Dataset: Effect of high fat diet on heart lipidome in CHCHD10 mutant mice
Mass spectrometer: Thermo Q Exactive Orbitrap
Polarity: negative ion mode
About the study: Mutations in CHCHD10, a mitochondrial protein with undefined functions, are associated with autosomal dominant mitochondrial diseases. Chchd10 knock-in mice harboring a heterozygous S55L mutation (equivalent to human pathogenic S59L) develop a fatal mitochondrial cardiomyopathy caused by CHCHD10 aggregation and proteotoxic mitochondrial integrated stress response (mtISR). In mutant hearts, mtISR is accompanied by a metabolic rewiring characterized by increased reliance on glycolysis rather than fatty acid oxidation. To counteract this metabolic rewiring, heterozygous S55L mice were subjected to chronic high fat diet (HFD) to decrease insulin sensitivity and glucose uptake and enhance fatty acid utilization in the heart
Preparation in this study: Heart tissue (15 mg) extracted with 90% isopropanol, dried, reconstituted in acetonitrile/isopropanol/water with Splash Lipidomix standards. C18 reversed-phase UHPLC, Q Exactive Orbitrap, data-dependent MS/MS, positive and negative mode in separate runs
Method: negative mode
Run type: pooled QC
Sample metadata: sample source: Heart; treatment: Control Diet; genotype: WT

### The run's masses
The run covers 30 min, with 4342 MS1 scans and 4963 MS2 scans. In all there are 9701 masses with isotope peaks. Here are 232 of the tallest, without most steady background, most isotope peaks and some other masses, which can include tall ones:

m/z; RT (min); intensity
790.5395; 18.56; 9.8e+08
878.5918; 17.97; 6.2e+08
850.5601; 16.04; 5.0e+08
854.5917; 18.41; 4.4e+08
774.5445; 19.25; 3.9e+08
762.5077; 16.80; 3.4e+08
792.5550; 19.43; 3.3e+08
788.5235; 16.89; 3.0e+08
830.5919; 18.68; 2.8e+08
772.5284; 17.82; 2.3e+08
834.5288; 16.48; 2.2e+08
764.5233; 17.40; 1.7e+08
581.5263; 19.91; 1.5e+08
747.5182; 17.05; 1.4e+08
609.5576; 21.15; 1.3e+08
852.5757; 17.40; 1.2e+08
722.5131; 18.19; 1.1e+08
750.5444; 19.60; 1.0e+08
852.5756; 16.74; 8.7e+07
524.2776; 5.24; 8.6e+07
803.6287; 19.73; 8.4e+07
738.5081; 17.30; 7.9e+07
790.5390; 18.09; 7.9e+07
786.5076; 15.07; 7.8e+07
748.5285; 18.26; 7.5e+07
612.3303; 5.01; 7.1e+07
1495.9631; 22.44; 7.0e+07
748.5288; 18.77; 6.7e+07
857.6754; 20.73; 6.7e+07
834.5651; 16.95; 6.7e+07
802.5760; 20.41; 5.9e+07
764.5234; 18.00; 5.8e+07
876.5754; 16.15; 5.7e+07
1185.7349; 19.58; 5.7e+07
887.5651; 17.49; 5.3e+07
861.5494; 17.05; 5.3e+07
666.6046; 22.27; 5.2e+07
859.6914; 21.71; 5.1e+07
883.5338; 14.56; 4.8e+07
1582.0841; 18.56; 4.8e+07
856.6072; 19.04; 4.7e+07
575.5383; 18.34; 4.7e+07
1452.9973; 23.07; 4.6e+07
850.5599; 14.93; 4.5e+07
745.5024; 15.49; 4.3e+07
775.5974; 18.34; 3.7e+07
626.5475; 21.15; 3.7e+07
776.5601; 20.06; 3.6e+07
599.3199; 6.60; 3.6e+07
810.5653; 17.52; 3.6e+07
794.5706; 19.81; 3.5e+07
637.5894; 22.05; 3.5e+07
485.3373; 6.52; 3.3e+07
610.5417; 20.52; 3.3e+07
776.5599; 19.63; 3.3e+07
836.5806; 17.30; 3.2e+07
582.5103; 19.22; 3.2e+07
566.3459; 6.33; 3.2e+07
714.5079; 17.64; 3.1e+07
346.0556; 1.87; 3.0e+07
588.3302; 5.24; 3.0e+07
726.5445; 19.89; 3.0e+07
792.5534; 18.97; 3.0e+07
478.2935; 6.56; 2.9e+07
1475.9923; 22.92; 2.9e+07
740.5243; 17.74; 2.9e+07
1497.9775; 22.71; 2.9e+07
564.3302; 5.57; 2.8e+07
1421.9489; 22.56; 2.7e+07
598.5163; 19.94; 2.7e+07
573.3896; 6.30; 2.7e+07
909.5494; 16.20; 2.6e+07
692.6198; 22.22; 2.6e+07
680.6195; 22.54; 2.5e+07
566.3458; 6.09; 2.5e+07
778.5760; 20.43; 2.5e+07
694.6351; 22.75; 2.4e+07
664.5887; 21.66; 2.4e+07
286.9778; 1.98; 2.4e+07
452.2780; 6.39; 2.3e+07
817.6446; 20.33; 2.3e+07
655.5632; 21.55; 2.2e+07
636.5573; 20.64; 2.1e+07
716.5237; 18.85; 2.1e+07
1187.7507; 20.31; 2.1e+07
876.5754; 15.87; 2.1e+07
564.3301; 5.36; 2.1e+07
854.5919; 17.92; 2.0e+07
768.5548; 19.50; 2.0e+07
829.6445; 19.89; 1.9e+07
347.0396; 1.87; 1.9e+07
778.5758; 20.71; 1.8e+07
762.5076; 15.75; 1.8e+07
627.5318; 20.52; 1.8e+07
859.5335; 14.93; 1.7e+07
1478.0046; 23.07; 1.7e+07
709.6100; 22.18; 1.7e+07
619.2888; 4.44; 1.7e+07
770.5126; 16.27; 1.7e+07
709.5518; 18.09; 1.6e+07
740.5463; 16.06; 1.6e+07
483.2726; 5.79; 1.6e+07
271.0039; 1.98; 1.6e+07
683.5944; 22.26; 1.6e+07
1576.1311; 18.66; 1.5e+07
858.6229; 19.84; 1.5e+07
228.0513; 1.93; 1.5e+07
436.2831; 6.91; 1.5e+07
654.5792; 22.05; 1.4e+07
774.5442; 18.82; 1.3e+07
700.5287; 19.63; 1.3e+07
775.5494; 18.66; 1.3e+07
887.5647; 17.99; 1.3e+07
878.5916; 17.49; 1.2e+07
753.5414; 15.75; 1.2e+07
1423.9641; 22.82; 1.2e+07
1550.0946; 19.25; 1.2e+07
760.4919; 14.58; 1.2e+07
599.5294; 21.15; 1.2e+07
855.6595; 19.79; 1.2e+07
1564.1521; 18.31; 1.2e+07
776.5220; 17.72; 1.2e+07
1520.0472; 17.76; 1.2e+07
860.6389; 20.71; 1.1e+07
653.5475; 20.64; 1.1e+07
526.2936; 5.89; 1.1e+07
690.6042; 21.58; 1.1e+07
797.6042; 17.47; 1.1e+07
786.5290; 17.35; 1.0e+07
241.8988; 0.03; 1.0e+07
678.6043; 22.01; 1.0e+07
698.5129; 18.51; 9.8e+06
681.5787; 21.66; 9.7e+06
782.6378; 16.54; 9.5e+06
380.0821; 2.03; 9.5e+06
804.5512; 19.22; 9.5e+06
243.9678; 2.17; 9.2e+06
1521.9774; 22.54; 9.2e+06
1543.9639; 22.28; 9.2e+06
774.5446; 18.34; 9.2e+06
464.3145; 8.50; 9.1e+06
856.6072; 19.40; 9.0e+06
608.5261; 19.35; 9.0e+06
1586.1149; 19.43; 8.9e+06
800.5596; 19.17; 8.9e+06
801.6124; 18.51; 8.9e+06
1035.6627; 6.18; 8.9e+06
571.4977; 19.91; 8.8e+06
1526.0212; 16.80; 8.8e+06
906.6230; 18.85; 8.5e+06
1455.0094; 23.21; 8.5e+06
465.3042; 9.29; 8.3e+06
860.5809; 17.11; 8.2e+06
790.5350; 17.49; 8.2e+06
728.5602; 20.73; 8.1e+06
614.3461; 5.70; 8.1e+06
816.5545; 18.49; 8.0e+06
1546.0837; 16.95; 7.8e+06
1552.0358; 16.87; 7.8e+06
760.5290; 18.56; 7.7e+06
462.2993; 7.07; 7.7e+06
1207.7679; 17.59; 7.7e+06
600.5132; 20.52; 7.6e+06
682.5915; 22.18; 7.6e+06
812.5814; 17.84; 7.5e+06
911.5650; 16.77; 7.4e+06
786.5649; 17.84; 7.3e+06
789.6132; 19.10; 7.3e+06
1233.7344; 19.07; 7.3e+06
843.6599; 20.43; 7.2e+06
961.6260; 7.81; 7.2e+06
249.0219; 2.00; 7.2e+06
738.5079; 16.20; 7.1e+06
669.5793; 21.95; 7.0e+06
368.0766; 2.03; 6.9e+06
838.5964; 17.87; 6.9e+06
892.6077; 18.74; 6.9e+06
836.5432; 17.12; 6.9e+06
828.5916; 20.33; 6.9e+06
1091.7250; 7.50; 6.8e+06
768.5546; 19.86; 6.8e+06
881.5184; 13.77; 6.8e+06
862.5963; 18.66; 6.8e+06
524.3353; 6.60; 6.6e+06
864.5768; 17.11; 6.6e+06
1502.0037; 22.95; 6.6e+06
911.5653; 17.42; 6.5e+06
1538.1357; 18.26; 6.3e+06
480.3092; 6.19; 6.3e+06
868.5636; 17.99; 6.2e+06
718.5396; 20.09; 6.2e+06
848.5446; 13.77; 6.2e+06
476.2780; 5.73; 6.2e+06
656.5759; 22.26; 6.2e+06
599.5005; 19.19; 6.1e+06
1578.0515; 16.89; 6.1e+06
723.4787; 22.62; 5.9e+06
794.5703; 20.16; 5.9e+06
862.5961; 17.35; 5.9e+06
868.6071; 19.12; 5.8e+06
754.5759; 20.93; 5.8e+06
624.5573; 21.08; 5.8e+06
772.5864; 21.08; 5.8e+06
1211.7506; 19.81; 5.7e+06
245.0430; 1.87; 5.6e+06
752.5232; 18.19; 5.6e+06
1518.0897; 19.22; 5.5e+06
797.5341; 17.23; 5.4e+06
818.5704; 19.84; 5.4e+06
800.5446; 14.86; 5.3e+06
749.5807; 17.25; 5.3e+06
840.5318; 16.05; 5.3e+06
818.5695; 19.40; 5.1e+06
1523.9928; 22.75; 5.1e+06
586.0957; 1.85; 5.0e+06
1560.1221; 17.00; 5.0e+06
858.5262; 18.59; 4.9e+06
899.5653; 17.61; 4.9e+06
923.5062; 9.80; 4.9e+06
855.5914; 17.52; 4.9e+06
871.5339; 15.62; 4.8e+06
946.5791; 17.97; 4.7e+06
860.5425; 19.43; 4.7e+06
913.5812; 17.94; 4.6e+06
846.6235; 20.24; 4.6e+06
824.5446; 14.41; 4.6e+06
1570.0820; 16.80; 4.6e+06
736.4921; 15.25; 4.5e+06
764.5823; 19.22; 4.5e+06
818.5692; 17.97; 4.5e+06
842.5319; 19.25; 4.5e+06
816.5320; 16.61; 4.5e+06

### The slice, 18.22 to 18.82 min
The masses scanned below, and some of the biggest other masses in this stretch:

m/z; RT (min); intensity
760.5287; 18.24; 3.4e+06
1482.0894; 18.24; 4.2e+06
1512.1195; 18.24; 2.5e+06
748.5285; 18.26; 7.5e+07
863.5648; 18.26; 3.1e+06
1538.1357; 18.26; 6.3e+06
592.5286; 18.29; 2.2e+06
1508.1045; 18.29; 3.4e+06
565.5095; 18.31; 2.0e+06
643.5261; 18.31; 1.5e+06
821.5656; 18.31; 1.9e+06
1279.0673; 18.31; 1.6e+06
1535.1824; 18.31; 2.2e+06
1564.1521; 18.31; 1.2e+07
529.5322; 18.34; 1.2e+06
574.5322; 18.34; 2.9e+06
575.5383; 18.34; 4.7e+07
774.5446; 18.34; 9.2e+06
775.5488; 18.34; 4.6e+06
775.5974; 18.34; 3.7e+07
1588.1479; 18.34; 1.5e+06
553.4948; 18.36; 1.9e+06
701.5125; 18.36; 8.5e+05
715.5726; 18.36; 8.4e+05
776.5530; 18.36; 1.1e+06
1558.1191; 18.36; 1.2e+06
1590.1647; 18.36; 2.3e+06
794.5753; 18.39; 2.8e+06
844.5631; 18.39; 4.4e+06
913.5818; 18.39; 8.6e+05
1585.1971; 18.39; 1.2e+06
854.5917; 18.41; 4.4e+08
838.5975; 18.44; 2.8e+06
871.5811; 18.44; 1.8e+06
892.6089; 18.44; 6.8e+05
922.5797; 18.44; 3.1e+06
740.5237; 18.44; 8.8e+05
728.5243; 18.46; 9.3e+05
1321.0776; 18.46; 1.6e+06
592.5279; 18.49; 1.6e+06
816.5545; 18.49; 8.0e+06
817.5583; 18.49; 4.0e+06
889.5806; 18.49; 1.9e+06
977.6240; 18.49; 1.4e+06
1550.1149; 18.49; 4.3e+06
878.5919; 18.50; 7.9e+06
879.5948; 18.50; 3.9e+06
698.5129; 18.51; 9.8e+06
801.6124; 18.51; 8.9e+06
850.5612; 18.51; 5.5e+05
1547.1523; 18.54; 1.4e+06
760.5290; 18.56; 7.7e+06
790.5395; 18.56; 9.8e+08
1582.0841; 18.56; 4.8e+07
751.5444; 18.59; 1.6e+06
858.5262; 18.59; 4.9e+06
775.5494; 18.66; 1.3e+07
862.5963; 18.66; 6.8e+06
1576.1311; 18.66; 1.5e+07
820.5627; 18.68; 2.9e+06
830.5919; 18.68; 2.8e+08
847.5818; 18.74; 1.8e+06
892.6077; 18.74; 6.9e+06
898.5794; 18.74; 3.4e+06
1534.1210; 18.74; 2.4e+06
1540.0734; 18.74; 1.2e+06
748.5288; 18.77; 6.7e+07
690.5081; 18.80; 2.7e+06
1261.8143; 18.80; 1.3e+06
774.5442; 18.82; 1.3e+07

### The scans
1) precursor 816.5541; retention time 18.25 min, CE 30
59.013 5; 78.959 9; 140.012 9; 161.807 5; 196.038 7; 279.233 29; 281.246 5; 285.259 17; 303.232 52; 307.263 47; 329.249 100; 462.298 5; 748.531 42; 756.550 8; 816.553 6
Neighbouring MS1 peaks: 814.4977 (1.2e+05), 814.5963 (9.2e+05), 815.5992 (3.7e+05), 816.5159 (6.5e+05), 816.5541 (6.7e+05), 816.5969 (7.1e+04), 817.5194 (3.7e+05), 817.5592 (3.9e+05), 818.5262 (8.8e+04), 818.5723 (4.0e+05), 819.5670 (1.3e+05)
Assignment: C47H79NO8P-; most likely C47H80NO8P as [M-H]-. No structure assigned. (p = 0.94).
Peaks: 59.013 = C2H3O2- | 78.959 = O3P- | 140.012 = C2H7NO4P- | 196.038 = C5H11NO5P- | 279.233 = C18H31O2- | 285.259 = C21H33- | 303.232 = C20H31O2- | 307.263 = C20H35O2- | 329.249 = C22H33O2- | 462.298 = C23H45NO6P- | 816.553 = C47H79NO8P- precursor

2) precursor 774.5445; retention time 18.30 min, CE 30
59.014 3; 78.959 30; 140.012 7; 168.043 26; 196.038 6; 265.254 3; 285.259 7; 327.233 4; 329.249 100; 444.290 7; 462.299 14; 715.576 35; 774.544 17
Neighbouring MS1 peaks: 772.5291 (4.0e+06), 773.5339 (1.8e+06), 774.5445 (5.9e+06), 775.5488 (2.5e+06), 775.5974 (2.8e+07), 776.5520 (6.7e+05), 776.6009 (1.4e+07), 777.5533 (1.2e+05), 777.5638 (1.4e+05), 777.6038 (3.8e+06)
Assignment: A weak lead: PE O-40:7, C45H78NO7P, [M-H]-. (p = 0.52).
Peaks: 78.959 = O3P- | 140.012 = C2H7NO4P- | 168.043 = C4H11NO4P- | 196.038 = C5H11NO5P- | 285.259 = C21H33- | 329.249 = C22H33O2- | 444.290 = C23H43NO5P- | 462.299 = C23H45NO6P- | 774.544 = C45H77NO7P- precursor

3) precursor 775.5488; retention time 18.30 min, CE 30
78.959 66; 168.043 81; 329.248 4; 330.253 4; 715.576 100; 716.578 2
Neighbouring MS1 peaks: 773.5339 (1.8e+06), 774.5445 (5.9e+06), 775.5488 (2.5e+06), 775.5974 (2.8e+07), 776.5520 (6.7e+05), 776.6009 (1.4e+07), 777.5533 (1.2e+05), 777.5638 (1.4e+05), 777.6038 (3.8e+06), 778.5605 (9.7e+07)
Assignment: Composition C45H77NO7P-; not identified further. What was isolated is the M+1 isotope of that ion. (p = 0.96) The spectrum may be mixed.

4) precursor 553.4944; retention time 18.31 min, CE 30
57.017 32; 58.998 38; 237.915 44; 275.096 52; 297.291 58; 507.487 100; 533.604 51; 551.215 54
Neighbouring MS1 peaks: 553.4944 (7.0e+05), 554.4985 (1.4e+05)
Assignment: Best ion formula, uncertain: C33H65N2O4-. A better scan would help confirm this. Much of the strong signal is not assigned to this ion.

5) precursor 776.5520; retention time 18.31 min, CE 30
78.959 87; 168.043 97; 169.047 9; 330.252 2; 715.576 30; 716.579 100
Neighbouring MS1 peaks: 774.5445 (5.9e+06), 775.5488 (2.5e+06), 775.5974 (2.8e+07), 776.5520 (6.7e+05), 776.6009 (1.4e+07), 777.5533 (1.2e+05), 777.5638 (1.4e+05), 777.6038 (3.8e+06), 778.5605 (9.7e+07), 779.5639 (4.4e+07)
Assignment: Best ion formula, uncertain: C45H77NO7P-. What was isolated is the M+2 isotope of that ion. (p = 0.56) The spectrum may be mixed.

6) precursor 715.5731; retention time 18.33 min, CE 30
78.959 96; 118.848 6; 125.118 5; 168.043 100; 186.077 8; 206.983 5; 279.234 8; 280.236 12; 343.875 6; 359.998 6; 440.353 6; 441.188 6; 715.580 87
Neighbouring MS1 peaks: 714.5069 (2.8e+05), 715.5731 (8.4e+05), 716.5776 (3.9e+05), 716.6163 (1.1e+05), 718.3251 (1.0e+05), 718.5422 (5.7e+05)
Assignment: C40H80N2O6P-; most likely C40H81N2O6P as [M-H]-. No structure assigned. (p = 0.94).
Peaks: 78.959 = O3P- | 168.043 = C4H11NO4P- | 279.234 = C18H31O2- | 715.580 = C40H80N2O6P- precursor

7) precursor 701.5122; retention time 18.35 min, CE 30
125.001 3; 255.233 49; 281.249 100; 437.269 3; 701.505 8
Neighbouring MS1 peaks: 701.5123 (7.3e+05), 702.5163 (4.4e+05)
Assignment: [M-H]- of C39H75O8P; a weak lead is CCCCCC=CCCCCCCCCCCC(=O)OC(COC(=O)CCCCCCCCCCCCCCC)COP(=O)(O)OCC or something close to it. (p = 0.53).
Ranked candidates for C39H75O8P [M-H]-: CCCCCC=CCCCCCCCCCCC(=O)OC(COC(=O)CCCCCCCCCCCCCCC)COP(=O)(O)OCC 29% | CCCCCCCCC=CCCCCCCCC(=O)OCC(COP(=O)(O)OCC)OC(=O)CCCCCCCCCCCCCCC 17% | other 54%
Peaks: 255.233 = C16H31O2- | 281.249 = C18H33O2- | 701.505 = C39H74O8P- precursor

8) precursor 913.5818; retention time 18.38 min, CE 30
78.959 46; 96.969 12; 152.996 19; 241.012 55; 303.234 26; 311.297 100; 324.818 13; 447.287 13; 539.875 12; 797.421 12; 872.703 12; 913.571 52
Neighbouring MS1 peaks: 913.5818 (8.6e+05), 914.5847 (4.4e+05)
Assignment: Level 3: PI 20:0_20:4 | C49H87O13P | [M-H]-.
Peaks: 78.959 = O3P- | 96.969 = H2O4P- | 152.996 = C3H6O5P- | 241.012 = C6H10O8P- | 913.571 = C49H86O13P- precursor

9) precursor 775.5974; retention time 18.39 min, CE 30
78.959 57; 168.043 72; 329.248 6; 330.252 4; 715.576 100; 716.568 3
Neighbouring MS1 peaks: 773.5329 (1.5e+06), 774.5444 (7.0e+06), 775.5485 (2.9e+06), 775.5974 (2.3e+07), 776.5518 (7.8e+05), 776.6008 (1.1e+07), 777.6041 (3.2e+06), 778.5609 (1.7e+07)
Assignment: Fragments are those of a sphingomyelin. Mass fits SM 36:1;O2, C41H83N2O6P, as [M+HCOO]-. Only the total of carbons and double bonds is known.
Peaks: 78.959 = O3P- | 168.043 = C4H11NO4P- | 329.248 = C22H33O2- | 715.576 = C40H80N2O6P-

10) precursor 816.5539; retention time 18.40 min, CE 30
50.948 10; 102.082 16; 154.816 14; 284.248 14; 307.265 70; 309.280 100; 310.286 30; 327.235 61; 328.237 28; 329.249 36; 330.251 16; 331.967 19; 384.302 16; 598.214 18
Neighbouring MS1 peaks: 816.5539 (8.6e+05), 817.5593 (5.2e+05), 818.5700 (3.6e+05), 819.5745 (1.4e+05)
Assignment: C47H79NO8P-; most likely C47H80NO8P as [M-H]-. No structure assigned.

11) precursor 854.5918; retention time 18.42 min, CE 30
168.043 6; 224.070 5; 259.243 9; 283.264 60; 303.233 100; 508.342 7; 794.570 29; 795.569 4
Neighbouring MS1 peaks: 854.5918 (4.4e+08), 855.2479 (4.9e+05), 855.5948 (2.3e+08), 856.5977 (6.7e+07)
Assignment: Level 3: PC 18:0_20:4 | C46H84NO8P | [M+HCOO]-.
Peaks: 168.043 = C4H11NO4P- | 224.070 = C7H15NO5P- | 259.243 = C19H31- | 283.264 = C18H35O2- | 303.233 = C20H31O2- | 508.342 = C25H51NO7P- | 794.570 = C45H81NO8P-

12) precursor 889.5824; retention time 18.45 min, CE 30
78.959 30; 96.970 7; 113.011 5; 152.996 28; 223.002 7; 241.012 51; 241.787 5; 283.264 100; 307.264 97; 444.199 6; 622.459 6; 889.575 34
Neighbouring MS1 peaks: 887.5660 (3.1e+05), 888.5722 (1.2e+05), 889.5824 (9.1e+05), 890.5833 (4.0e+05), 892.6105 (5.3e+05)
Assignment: PI 18:0_20:2, C47H87O13P, [M-H]-; phosphatidylinositol by its class-specific fragments. Double-bond positions are not determined.
Peaks: 78.959 = O3P- | 96.970 = H2O4P- | 152.996 = C3H6O5P- | 223.002 = C6H8O7P- | 241.012 = C6H10O8P- | 283.264 = C18H35O2- | 307.264 = C20H35O2- | 889.575 = C47H86O13P- precursor

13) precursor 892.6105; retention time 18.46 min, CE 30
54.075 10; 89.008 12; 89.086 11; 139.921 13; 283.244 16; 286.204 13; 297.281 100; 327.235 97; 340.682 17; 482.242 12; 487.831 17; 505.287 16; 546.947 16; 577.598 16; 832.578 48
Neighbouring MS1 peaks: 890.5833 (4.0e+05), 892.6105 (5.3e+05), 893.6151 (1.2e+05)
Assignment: Best ion formula, uncertain: C50H87NO10P-. A better scan would help confirm this.

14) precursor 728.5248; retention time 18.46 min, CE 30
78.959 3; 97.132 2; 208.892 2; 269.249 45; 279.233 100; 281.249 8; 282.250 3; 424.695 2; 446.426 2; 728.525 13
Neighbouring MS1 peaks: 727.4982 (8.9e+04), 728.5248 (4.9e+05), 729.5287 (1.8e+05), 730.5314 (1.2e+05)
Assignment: C40H75NO8P-; most likely C40H76NO8P as [M-H]-. No structure assigned. (p = 0.98).
Peaks: 269.249 = C17H33O2- | 279.233 = C18H31O2- | 281.249 = C18H33O2- | 728.525 = C40H75NO8P- precursor

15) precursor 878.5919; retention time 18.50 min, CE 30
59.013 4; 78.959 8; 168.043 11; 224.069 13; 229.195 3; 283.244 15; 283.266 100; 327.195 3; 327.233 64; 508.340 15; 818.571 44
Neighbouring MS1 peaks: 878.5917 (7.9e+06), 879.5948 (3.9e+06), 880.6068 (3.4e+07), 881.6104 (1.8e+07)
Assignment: Composition C49H85NO10P-; not identified further. (p = 1.00).
Peaks: 78.959 = O3P- | 168.043 = C4H11NO4P- | 224.069 = C7H15NO5P- | 283.244 = C21H31- | 327.233 = C22H31O2- | 508.340 = C25H51NO7P- | 818.571 = C47H81NO8P-

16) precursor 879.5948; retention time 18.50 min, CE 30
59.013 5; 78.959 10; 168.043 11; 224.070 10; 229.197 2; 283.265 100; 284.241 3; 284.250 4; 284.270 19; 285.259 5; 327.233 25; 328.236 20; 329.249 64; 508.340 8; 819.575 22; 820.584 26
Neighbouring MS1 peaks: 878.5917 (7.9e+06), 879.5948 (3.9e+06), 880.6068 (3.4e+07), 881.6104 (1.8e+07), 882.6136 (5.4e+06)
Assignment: Composition C49H85NO10P-; not identified further. What was isolated is the M+1 isotope of that ion.

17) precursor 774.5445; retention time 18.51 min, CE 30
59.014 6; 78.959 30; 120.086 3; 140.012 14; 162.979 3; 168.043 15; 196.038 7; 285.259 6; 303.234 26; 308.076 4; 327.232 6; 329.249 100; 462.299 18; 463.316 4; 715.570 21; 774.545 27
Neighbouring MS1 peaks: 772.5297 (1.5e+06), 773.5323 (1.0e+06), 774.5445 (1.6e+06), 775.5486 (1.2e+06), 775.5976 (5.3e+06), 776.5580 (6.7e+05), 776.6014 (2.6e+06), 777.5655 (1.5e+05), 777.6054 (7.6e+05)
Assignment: A weak lead: PE O-40:7, C45H78NO7P, [M-H]-. (p = 0.51).
Peaks: 59.014 = C2H3O2- | 78.959 = O3P- | 140.012 = C2H7NO4P- | 168.043 = C4H11NO4P- | 196.038 = C5H11NO5P- | 285.259 = C21H33- | 327.232 = C22H31O2- | 329.249 = C22H33O2- | 462.299 = C23H45NO6P- | 774.545 = C45H77NO7P- precursor

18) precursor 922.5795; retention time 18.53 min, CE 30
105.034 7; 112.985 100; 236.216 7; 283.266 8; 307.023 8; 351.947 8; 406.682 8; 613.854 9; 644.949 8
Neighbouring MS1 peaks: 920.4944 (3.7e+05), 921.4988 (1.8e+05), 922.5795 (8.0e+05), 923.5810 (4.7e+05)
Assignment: Appears at about the same time as scan 11, and together they fit one molecule, C46H84NO8P, as [M+HCOO]- there and [M+HCOO+HCOONa]- here. That would make the ion C48H86NNaO12P-.
Peaks: 105.034 = C7H5O- | 112.985 = C2H2NaO4-

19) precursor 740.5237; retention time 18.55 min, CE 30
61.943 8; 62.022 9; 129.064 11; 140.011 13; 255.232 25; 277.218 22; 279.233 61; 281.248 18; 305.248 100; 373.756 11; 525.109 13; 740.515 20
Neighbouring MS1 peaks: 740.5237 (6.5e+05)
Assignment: Fragments are those of a phosphatidylethanolamine. Mass fits PE 36:3, C41H76NO8P, as [M-H]-. Sum composition; the individual chains are not resolved.
Peaks: 140.011 = C2H7NO4P- | 277.218 = C18H29O2- | 279.233 = C18H31O2- | 281.248 = C18H33O2- | 305.248 = C20H33O2- | 740.515 = C41H75NO8P- precursor

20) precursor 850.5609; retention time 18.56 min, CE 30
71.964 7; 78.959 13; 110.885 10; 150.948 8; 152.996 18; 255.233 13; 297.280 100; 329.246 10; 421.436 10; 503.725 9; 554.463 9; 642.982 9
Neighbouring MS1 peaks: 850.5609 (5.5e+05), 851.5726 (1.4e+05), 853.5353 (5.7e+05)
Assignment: C47H81NO10P-; most likely C47H82NO10P as [M-H]-. No structure assigned. (p = 0.97).
Peaks: 78.959 = O3P- | 152.996 = C3H6O5P- | 255.233 = C16H31O2- | 297.280 = C19H37O2-

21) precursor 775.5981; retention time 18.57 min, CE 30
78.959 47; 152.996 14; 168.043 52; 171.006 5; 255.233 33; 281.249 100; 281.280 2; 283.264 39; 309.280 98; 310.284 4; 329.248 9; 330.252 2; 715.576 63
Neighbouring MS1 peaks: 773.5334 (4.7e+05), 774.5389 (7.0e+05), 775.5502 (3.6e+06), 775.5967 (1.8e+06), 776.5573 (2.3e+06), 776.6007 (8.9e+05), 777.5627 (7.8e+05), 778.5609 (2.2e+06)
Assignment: Likely the lipid SM 36:1;O2 (C41H83N2O6P, [M+HCOO]-). (p = 0.80) The spectrum may be mixed.
Peaks: 78.959 = O3P- | 152.996 = C3H6O5P- | 168.043 = C4H11NO4P- | 171.006 = C3H8O6P- | 255.233 = C16H31O2- | 281.249 = C18H33O2- | 283.264 = C18H35O2- | 309.280 = C20H37O2- | 329.248 = C22H33O2- | 715.576 = C40H80N2O6P-

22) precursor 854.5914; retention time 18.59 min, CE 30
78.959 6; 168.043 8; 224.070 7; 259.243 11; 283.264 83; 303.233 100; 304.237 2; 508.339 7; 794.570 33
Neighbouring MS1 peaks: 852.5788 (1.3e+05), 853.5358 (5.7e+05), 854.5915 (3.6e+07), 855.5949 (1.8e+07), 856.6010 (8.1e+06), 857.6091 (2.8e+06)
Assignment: Lipid: PC 18:0_20:4 (C46H84NO8P, [M+HCOO]-). Double-bond positions are not determined.
Peaks: 78.959 = O3P- | 168.043 = C4H11NO4P- | 224.070 = C7H15NO5P- | 259.243 = C19H31- | 283.264 = C18H35O2- | 303.233 = C20H31O2- | 794.570 = C45H81NO8P-

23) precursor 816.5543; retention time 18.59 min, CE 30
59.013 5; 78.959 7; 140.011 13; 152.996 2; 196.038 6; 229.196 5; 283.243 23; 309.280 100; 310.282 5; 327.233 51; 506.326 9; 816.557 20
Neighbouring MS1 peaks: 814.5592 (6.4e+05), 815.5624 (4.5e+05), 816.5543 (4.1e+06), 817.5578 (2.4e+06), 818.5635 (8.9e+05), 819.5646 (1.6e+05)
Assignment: Lipid: PE 20:1_22:6 (C47H80NO8P, [M-H]-).
Peaks: 59.013 = C2H3O2- | 78.959 = O3P- | 140.011 = C2H7NO4P- | 196.038 = C5H11NO5P- | 229.196 = C17H25- | 283.243 = C21H31- | 309.280 = C20H37O2- | 327.233 = C22H31O2- | 816.557 = C47H79NO8P- precursor

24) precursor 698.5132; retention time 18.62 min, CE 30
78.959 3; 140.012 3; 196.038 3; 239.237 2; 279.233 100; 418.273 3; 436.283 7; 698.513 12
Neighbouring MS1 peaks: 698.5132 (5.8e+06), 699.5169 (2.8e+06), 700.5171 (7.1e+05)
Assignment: C39H73NO7P-; most likely C39H74NO7P as [M-H]-. No structure assigned. (p = 1.00).
Peaks: 279.233 = C18H31O2- | 436.283 = C21H43NO6P- | 698.513 = C39H73NO7P- precursor

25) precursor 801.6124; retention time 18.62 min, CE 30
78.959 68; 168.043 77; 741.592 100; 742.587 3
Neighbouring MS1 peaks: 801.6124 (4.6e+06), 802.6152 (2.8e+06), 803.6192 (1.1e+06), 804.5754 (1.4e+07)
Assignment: Fragments are those of a sphingomyelin. Mass fits SM 38:2;O2, C43H85N2O6P, as [M+HCOO]-. Only the total of carbons and double bonds is known.
Peaks: 78.959 = O3P- | 168.043 = C4H11NO4P- | 741.592 = C42H82N2O6P-

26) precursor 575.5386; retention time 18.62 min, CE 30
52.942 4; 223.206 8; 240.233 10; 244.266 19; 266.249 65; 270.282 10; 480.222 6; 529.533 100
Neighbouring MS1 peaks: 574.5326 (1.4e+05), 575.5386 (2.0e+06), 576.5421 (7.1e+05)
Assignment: Precursor loses CH2O2 to 529.533. Ranked ion formulas (unconfirmed): C33H71N2O5-, score 0.38. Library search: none.

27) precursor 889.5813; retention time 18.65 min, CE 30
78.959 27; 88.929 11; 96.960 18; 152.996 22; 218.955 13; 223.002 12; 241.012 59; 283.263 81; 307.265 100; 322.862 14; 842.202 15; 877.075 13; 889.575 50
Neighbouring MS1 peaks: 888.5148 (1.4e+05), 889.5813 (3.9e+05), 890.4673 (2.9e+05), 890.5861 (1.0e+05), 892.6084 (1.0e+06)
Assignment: Level 3: PI 18:0_20:2 | C47H87O13P | [M-H]-.
Peaks: 78.959 = O3P- | 152.996 = C3H6O5P- | 223.002 = C6H8O7P- | 241.012 = C6H10O8P- | 283.263 = C18H35O2- | 307.265 = C20H35O2- | 889.575 = C47H86O13P- precursor

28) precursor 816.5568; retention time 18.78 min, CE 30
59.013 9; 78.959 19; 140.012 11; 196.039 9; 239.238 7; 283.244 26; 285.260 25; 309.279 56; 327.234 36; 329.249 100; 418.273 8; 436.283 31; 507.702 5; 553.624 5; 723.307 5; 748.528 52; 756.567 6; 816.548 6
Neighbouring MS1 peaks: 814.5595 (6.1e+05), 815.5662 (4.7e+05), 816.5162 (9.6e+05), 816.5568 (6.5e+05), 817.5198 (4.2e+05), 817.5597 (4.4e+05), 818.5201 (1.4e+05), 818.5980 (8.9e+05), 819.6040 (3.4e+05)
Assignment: C47H79NO8P-; most likely C47H80NO8P as [M-H]-. No structure assigned. A better scan would help confirm this. (p = 0.83) The spectrum may be mixed.
Peaks: 59.013 = C2H3O2- | 78.959 = O3P- | 140.012 = C2H7NO4P- | 239.238 = C16H31O- | 283.244 = C21H31- | 327.234 = C22H31O2- | 329.249 = C22H33O2- | 418.273 = C21H41NO5P- | 436.283 = C21H43NO6P- | 748.528 = C43H75NO7P- | 816.548 = C47H79NO8P- precursor

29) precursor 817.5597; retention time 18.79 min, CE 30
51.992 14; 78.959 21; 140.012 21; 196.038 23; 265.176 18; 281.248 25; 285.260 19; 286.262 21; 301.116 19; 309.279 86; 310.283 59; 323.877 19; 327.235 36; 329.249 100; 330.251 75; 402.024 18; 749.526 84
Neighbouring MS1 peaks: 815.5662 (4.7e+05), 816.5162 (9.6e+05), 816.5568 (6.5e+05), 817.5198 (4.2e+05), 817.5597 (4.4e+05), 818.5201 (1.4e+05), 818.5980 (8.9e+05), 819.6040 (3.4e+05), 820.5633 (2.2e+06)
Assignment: Best ion formula, uncertain: C47H79NO8P-. What was isolated is the M+1 isotope of that ion.

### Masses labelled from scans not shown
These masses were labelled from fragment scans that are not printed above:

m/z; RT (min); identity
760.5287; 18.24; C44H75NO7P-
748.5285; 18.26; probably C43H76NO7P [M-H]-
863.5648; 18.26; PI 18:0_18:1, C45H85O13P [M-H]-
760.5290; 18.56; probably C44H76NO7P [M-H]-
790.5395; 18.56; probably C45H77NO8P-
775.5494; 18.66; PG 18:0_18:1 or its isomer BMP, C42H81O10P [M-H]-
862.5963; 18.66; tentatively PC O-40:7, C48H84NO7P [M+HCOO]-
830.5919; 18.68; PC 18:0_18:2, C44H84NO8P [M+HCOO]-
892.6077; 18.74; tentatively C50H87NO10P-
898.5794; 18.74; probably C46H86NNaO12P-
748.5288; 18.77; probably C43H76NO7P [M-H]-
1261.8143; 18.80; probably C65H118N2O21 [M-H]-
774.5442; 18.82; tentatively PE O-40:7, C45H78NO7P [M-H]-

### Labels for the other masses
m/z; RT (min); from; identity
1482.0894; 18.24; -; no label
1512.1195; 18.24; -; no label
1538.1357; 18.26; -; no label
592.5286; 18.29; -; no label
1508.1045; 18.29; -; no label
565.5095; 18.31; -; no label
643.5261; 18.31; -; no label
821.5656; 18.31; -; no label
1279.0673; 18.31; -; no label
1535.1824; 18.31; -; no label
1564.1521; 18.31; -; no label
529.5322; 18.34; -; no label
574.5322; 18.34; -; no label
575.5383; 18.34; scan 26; no label
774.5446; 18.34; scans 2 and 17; tentatively PE O-40:7, C45H78NO7P [M-H]-
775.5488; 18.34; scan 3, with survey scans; probably an isotope peak of 774.5446
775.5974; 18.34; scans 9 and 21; SM 36:1;O2, C41H83N2O6P [M+HCOO]-
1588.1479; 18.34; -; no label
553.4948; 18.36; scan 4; tentatively C33H65N2O4- (the spectrum may be mixed)
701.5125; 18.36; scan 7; tentatively CCCCCC=CCCCCCCCCCCC(=O)OC(COC(=O)CCCCCCCCCCCCCCC)COP(=O)(O)OCC or an isomer, C39H75O8P [M-H]-
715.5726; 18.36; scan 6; probably C40H81N2O6P [M-H]-
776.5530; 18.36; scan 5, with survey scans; probably an isotope peak of 774.5446
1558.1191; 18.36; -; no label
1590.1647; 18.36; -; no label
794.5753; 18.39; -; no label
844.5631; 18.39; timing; probably [M+Cl]- of the molecule that gives 854.5917 (PC 18:0_20:4)
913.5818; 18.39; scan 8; PI 20:0_20:4, C49H87O13P [M-H]-
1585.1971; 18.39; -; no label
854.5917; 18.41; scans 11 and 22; PC 18:0_20:4, C46H84NO8P [M+HCOO]-
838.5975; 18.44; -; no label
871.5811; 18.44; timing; probably [M+NO3]- of the molecule that gives 854.5917 (PC 18:0_20:4)
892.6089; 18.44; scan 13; tentatively C50H87NO10P-
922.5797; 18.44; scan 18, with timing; probably [M+HCOO+HCOONa]- of the molecule that gives 854.5917 (PC 18:0_20:4)
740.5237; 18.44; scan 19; PE 36:3, C41H76NO8P [M-H]-
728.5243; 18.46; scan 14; probably C40H76NO8P [M-H]-
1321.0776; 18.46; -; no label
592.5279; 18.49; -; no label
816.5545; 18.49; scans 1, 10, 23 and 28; PE 20:1_22:6, C47H80NO8P [M-H]-
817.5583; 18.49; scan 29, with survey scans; probably an isotope peak of 816.5545
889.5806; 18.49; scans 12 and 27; PI 18:0_20:2, C47H87O13P [M-H]-
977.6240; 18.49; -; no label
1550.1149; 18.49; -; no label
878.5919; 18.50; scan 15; C49H85NO10P-
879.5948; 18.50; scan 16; perhaps an isotope peak of C49H85NO10P-
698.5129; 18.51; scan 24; probably C39H74NO7P [M-H]-
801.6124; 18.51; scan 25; SM 38:2;O2, C43H85N2O6P [M+HCOO]-
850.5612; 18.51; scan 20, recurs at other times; probably C47H82NO10P [M-H]- (perhaps background, or a peak's tail)
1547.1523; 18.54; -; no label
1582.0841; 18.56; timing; probably [2M-H]- of the molecule that gives 790.5395 (C45H78NO8P)
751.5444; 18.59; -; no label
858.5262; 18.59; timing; probably [M-H+HCOONa]- of the molecule that gives 790.5395 (C45H78NO8P)
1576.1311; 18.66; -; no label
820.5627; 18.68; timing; probably [M+Cl]- of the molecule that gives 830.5919 (PC 18:0_18:2)
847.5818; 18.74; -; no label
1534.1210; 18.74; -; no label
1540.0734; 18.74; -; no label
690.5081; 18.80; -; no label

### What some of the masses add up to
- At 18.41 min, 4 masses probably come from one molecule, PC 18:0_20:4 (C46H84NO8P): 854.5917 [M+HCOO]-, 844.5631 [M+Cl]-, 871.5811 [M+NO3]- and 922.5797 [M+HCOO+HCOONa]-.
- At 18.56 min, 3 masses probably come from one molecule, C45H78NO8P: 790.5395 [M-H]-, 858.5262 [M-H+HCOONa]- and 1582.0841 [2M-H]-.
- At 18.68 min, 2 masses probably come from one molecule, PC 18:0_18:2 (C44H84NO8P): 830.5919 [M+HCOO]- and 820.5627 [M+Cl]-.